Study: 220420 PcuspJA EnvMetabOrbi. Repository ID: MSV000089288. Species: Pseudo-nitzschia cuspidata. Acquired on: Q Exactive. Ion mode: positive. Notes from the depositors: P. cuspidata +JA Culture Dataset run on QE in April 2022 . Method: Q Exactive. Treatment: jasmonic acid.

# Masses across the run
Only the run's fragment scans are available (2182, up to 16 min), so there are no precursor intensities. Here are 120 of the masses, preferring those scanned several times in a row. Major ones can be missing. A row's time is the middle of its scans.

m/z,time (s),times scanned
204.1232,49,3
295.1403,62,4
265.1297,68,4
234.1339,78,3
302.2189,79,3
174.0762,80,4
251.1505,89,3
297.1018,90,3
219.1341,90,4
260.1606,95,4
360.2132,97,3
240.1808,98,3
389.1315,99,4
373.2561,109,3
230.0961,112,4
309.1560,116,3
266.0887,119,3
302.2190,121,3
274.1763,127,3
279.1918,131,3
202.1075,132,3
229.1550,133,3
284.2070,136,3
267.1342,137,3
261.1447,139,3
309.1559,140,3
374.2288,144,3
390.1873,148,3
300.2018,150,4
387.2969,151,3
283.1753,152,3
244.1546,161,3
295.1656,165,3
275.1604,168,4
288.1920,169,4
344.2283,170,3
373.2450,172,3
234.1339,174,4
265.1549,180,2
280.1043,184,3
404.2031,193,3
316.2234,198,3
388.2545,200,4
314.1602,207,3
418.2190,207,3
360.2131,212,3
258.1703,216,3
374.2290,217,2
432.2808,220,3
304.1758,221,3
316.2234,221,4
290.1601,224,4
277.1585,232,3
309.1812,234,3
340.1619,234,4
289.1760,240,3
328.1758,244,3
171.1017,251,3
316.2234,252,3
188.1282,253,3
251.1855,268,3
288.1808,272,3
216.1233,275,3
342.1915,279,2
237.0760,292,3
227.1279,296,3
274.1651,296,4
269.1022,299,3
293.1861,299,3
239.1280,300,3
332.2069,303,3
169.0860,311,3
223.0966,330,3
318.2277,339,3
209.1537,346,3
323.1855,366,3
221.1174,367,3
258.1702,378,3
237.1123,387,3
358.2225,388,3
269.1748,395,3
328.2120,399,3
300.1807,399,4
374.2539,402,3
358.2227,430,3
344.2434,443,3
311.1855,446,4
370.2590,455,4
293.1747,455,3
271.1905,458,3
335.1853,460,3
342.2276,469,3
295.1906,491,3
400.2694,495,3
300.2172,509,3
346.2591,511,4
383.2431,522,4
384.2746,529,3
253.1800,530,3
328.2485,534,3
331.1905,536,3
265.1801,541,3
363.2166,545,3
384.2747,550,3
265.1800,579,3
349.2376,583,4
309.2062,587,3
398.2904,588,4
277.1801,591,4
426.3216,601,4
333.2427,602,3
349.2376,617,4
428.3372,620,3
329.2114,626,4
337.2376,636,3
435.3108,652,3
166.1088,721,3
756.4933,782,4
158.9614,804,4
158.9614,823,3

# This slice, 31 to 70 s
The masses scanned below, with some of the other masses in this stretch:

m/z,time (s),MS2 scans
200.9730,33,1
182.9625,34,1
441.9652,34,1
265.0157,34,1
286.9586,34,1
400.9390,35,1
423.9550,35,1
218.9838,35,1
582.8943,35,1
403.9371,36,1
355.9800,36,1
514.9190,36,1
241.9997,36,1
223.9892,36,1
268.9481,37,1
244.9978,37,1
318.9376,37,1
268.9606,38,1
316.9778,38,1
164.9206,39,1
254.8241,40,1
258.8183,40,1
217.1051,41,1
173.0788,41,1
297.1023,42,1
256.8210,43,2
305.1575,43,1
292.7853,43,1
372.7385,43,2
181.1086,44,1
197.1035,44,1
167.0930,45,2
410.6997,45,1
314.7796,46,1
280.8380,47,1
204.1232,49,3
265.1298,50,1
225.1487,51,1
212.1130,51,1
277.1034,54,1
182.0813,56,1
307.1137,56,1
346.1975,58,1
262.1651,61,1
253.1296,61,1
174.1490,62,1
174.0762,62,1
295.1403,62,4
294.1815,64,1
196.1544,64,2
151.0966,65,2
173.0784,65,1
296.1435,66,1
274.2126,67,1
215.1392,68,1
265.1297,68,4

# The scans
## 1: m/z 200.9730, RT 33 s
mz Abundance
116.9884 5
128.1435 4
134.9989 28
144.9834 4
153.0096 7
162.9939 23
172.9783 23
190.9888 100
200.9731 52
Likely calcium adduct ion: CaC8H3NO3+.

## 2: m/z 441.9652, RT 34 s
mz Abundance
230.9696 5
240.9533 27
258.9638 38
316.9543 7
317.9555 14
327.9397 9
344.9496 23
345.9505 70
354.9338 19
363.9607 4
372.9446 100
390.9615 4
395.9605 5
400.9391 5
Reads as inorganic or metal-containing ion.

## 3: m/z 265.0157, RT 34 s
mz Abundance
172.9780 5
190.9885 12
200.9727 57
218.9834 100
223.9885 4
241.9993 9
Reads as metal adduct ion.

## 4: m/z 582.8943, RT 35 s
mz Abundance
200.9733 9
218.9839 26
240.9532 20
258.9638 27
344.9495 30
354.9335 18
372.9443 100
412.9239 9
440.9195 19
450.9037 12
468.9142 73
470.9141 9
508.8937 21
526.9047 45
Reads as inorganic or metal-containing ion.

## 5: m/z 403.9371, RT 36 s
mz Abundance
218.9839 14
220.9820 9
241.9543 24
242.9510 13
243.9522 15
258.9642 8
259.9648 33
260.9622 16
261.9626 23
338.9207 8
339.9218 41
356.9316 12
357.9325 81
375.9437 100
Reads as inorganic or metal-containing ion.

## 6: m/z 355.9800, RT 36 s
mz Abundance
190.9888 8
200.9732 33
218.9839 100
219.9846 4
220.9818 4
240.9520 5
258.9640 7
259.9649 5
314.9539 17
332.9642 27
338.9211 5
Reads as inorganic or metal-containing ion.

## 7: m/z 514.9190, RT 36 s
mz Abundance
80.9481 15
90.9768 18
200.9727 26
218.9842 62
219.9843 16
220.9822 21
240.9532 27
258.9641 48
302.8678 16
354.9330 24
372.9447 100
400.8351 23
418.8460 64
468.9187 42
Reads as inorganic or metal-containing ion.

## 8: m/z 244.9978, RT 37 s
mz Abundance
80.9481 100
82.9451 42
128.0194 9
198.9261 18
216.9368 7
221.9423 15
Reads as inorganic or metal-containing ion.

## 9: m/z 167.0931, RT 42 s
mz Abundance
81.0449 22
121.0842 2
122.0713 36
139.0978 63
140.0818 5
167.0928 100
Losses from the precursor: CO to 139.0978, CH3NO to 122.0713. [M+H]+ of C7H10N4O; best candidate, uncertain: 4-amino-5-formamidomethyl-2-methylpyrimidine, Cc1ncc(CNC=O)c(N)n1.
Candidates for C7H10N4O [M+H]+, with the chance of each: 4-amino-5-formamidomethyl-2-methylpyrimidine, Cc1ncc(CNC=O)c(N)n1 0.65; something else 0.35

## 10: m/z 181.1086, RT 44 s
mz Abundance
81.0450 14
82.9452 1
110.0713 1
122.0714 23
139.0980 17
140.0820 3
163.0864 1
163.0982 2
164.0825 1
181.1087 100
The ion is C8H13N4O+.

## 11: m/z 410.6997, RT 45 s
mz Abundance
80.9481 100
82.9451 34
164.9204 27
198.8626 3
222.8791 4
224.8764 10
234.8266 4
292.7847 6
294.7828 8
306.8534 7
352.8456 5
Reads as inorganic or metal-containing ion.

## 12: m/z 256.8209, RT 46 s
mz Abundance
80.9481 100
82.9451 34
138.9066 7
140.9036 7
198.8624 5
Reads as inorganic or metal-containing ion.

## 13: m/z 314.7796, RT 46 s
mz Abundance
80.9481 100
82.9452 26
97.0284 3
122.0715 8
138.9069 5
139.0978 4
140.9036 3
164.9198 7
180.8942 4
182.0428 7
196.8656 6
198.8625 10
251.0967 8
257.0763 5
Reads as inorganic or metal-containing ion.

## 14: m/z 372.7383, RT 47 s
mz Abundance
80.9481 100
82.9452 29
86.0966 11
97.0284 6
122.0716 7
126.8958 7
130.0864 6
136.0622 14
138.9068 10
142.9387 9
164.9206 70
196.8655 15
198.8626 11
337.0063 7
Reads as inorganic or metal-containing ion.

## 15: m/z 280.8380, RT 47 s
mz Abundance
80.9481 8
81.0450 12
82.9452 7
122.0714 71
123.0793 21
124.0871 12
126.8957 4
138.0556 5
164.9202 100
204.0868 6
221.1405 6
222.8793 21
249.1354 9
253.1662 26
No annotation.

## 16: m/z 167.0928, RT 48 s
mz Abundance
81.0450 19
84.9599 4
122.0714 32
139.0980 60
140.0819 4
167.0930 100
The ion is C7H11N4O+.

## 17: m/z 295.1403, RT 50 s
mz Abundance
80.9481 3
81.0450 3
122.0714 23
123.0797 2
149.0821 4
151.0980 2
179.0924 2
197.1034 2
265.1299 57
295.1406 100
Losses from the precursor: CH2O to 265.1299. Tentative composition C13H19N4O4+.

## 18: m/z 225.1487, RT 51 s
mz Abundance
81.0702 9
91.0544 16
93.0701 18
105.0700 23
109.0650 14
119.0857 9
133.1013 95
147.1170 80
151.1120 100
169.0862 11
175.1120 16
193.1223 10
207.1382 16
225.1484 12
C13H21O3+; most likely C13H20O3 as [M+H]+. No structure assigned.
Candidates for C13H20O3 [M+H]+, with the chance of each: Methyl jasmonate, CCC=CCC1C(=O)CCC1CC(=O)OC 0.22; something else 0.78

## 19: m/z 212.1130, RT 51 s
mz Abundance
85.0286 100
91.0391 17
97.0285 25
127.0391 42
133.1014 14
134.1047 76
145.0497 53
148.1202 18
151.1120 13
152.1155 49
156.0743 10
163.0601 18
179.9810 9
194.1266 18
C7H18NO6+; most likely C7H14O6 as [M+NH4]+. No structure assigned. A better scan would help confirm this.
Candidates for C7H14O6 [M+NH4]+, with the chance of each: Methyl beta-galactoside, COC1OC(CO)C(O)C(O)C1O 0.46; 1-(5-hydroxy-4-methoxy-1,3-dioxan-2-yl)ethane-1,2-diol, COC1OC(C(O)CO)OCC1O 0.10; something else 0.44

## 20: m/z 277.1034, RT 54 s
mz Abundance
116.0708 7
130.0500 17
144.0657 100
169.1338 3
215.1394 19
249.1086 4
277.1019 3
C10H17N2O7+; most likely C10H16N2O7 as [M+H]+. No structure assigned. Class: Carboxylic acids and derivatives.
Candidates for C10H16N2O7 [M+H]+, with the chance of each: O=CCN(CCN(CC(=O)O)CC(=O)O)CC(=O)O 0.49; .gamma.-Glutamyl-L-glutamic Acid, NC(CCC(=O)NC(CCC(=O)O)C(=O)O)C(=O)O 0.06; something else 0.45

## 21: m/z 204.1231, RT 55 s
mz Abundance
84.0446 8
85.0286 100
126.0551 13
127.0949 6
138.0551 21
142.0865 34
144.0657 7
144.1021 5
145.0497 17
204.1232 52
Losses from the precursor: C3H9N to 145.0497. Tentatively Acetylcarnitine, CC(=O)OC(CC(=O)O)C[N+](C)(C)C or a related isomer (C9H18NO4, [M]+).

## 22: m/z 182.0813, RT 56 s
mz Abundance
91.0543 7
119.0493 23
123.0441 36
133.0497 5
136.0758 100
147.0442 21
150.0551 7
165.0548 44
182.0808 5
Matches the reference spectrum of Tyrosine. Formula C9H11NO3, ion [M+H]+, structure NC(Cc1ccc(O)cc1)C(=O)O. Regioisomers cannot be ruled out by MS2. Class: Organic acids and derivatives > Carboxylic acids and derivatives.

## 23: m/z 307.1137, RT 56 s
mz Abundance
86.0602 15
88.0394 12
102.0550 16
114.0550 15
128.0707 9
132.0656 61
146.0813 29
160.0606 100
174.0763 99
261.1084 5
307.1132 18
C11H19N2O8+; most likely C11H18N2O8 as [M+H]+. No structure assigned. Class: Carboxylic acids and derivatives.
Candidates for C11H18N2O8 [M+H]+, with the chance of each: CC(C(=O)O)N(CCN(CC(=O)O)CC(=O)O)CC(=O)O 0.14; COC(=O)CN(CCN(CC(=O)O)CC(=O)O)CC(=O)O (in silico) 0.04; CC(CN(CC(=O)O)CC(=O)O)N(CC(=O)O)CC(=O)O 0.03; something else 0.79

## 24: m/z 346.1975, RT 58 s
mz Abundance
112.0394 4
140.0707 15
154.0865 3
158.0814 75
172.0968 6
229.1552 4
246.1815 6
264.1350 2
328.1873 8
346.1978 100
C15H28N3O6+; most likely C15H27N3O6 as [M+H]+. No structure assigned. Class: Carboxylic acids and derivatives.
Candidates for C15H27N3O6 [M+H]+, with the chance of each: O=C(O)CCC(=O)NCCCCNCCCNC(=O)CCC(=O)O (in silico) 0.22; something else 0.78

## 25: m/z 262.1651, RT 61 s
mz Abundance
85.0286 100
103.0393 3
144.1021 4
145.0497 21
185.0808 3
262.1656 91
CAR 5:0;O, C12H23NO5, [M+H]+; acylcarnitine by its class-specific fragments.

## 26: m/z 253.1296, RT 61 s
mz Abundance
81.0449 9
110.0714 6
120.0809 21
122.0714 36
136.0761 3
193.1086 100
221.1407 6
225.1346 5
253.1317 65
Losses from the precursor: C2H4O2 to 193.1086. Low-mass fragments fit 122.0714 C6H8N3+, 120.0809 C8H10N+, 110.0714 C5H8N3+, 81.0449 C4H5N2+. Often a marker: 120.0809 (phenylalanine immonium); isomers are possible. Tentative formulas, best first: C11H17N4O3+, score 0.69. Top candidate: [M+H]+ of C11H16N4O3.

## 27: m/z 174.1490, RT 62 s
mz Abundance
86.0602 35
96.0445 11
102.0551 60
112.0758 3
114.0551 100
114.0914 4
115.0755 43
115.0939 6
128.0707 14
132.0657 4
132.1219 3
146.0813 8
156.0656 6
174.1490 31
Losses from the precursor: C3H9N to 115.0755. C9H20NO2+; most likely C9H19NO2 as [M+H]+. No structure assigned.
Candidates, with the chance of each: Muscarine, CC1OC(C[N+](C)(C)C)CC1O as [M]+ 0.14; Butyrylcholine, CCCC(=O)OCC[N+](C)(C)C as [M]+ 0.10; methyl 4-(propylamino)pentanoate, CCCNC(C)CCC(=O)OC as [M+H]+ 0.03; something else 0.73

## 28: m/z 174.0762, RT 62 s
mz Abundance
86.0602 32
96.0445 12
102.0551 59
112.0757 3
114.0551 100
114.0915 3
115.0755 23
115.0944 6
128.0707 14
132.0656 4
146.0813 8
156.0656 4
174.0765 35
The ion is C7H12NO4+. Class: Carboxylic acids and derivatives.

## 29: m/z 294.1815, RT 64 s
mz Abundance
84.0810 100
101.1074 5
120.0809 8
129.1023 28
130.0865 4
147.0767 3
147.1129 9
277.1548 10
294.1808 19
Tentatively Lysylphenylalanine, NCCCCC(N)C(=O)NC(Cc1ccccc1)C(=O)O or a related isomer (C15H23N3O3, [M+H]+). Class: Carboxylic acids and derivatives.

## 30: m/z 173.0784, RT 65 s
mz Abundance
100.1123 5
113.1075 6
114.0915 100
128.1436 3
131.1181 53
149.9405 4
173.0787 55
The ion is C6H14NaO4+. This ion alone may not settle the call. Some main peaks are unassigned, so the spectrum may be mixed.

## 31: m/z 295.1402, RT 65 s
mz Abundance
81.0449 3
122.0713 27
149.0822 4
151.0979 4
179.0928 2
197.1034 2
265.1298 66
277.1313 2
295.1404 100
Tentative composition C13H19N4O4+.

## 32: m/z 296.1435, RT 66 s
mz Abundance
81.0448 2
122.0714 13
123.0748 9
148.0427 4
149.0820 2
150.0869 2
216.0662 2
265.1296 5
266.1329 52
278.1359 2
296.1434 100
Losses from the precursor: CH2O to 266.1329. Low-mass fragments fit 122.0714 C6H8N3+. Tentative formulas, best first: C14H22N3O2S+, score 0.41.

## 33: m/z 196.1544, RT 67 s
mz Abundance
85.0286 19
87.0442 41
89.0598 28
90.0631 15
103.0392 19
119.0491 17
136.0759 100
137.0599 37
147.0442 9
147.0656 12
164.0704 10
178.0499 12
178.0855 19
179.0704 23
Tentative composition C8H22NO4+. A better scan would help confirm this.

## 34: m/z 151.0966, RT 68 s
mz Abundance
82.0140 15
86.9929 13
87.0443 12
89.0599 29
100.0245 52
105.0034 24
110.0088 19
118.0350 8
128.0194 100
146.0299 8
The ion is C6H15O4+. Some main peaks are unassigned, so the spectrum may be mixed.

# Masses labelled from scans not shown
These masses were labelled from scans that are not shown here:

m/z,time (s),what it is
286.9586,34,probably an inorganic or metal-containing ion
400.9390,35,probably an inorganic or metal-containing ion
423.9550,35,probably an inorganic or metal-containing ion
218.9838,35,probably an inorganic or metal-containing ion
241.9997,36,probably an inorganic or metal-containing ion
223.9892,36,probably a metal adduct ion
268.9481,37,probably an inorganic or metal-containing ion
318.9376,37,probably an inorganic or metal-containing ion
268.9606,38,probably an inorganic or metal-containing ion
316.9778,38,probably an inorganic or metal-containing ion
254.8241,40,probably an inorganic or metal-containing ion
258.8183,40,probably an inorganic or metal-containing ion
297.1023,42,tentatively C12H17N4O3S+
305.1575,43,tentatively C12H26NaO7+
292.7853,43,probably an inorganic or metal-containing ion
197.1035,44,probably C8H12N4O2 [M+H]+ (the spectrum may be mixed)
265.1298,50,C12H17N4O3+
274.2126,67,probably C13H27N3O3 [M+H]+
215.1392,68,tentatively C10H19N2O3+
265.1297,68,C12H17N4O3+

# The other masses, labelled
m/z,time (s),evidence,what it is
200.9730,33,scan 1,probably a calcium adduct ion
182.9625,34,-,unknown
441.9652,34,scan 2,probably an inorganic or metal-containing ion
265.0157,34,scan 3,probably a metal adduct ion
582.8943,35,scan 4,probably an inorganic or metal-containing ion
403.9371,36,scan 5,probably an inorganic or metal-containing ion
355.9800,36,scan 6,probably an inorganic or metal-containing ion
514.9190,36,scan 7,probably an inorganic or metal-containing ion
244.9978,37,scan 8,probably an inorganic or metal-containing ion
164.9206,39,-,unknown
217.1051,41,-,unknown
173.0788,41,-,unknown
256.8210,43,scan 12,probably an inorganic or metal-containing ion
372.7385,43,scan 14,probably an inorganic or metal-containing ion
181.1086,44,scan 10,C8H13N4O+
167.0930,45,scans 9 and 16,"tentatively 4-amino-5-formamidomethyl-2-methylpyrimidine, C7H10N4O [M+H]+"
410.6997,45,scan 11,probably an inorganic or metal-containing ion
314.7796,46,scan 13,probably an inorganic or metal-containing ion
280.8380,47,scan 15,unknown
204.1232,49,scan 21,"tentatively Acetylcarnitine or an isomer, C9H18NO4 [M]+"
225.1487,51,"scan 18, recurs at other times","probably C13H20O3 [M+H]+ (perhaps background, or a peak's tail)"
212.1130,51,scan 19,probably C7H14O6 [M+NH4]+
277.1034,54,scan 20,probably C10H16N2O7 [M+H]+
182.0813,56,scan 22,"putatively Tyrosine, C9H11NO3 [M+H]+"
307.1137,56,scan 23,probably C11H18N2O8 [M+H]+
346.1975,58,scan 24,probably C15H27N3O6 [M+H]+
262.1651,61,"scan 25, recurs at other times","CAR 5:0;O, C12H23NO5 [M+H]+ (perhaps background, or a peak's tail)"
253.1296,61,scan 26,unknown
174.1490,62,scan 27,probably C9H19NO2 [M+H]+
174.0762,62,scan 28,C7H12NO4+
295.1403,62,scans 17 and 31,tentatively C13H19N4O4+
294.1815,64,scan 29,"tentatively Lysylphenylalanine or an isomer, C15H23N3O3 [M+H]+"
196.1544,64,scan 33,tentatively C8H22NO4+
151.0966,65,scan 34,probably C6H15O4+ (the spectrum may be mixed)
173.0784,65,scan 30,probably C6H14NaO4+ (the spectrum may be mixed)
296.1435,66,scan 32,unknown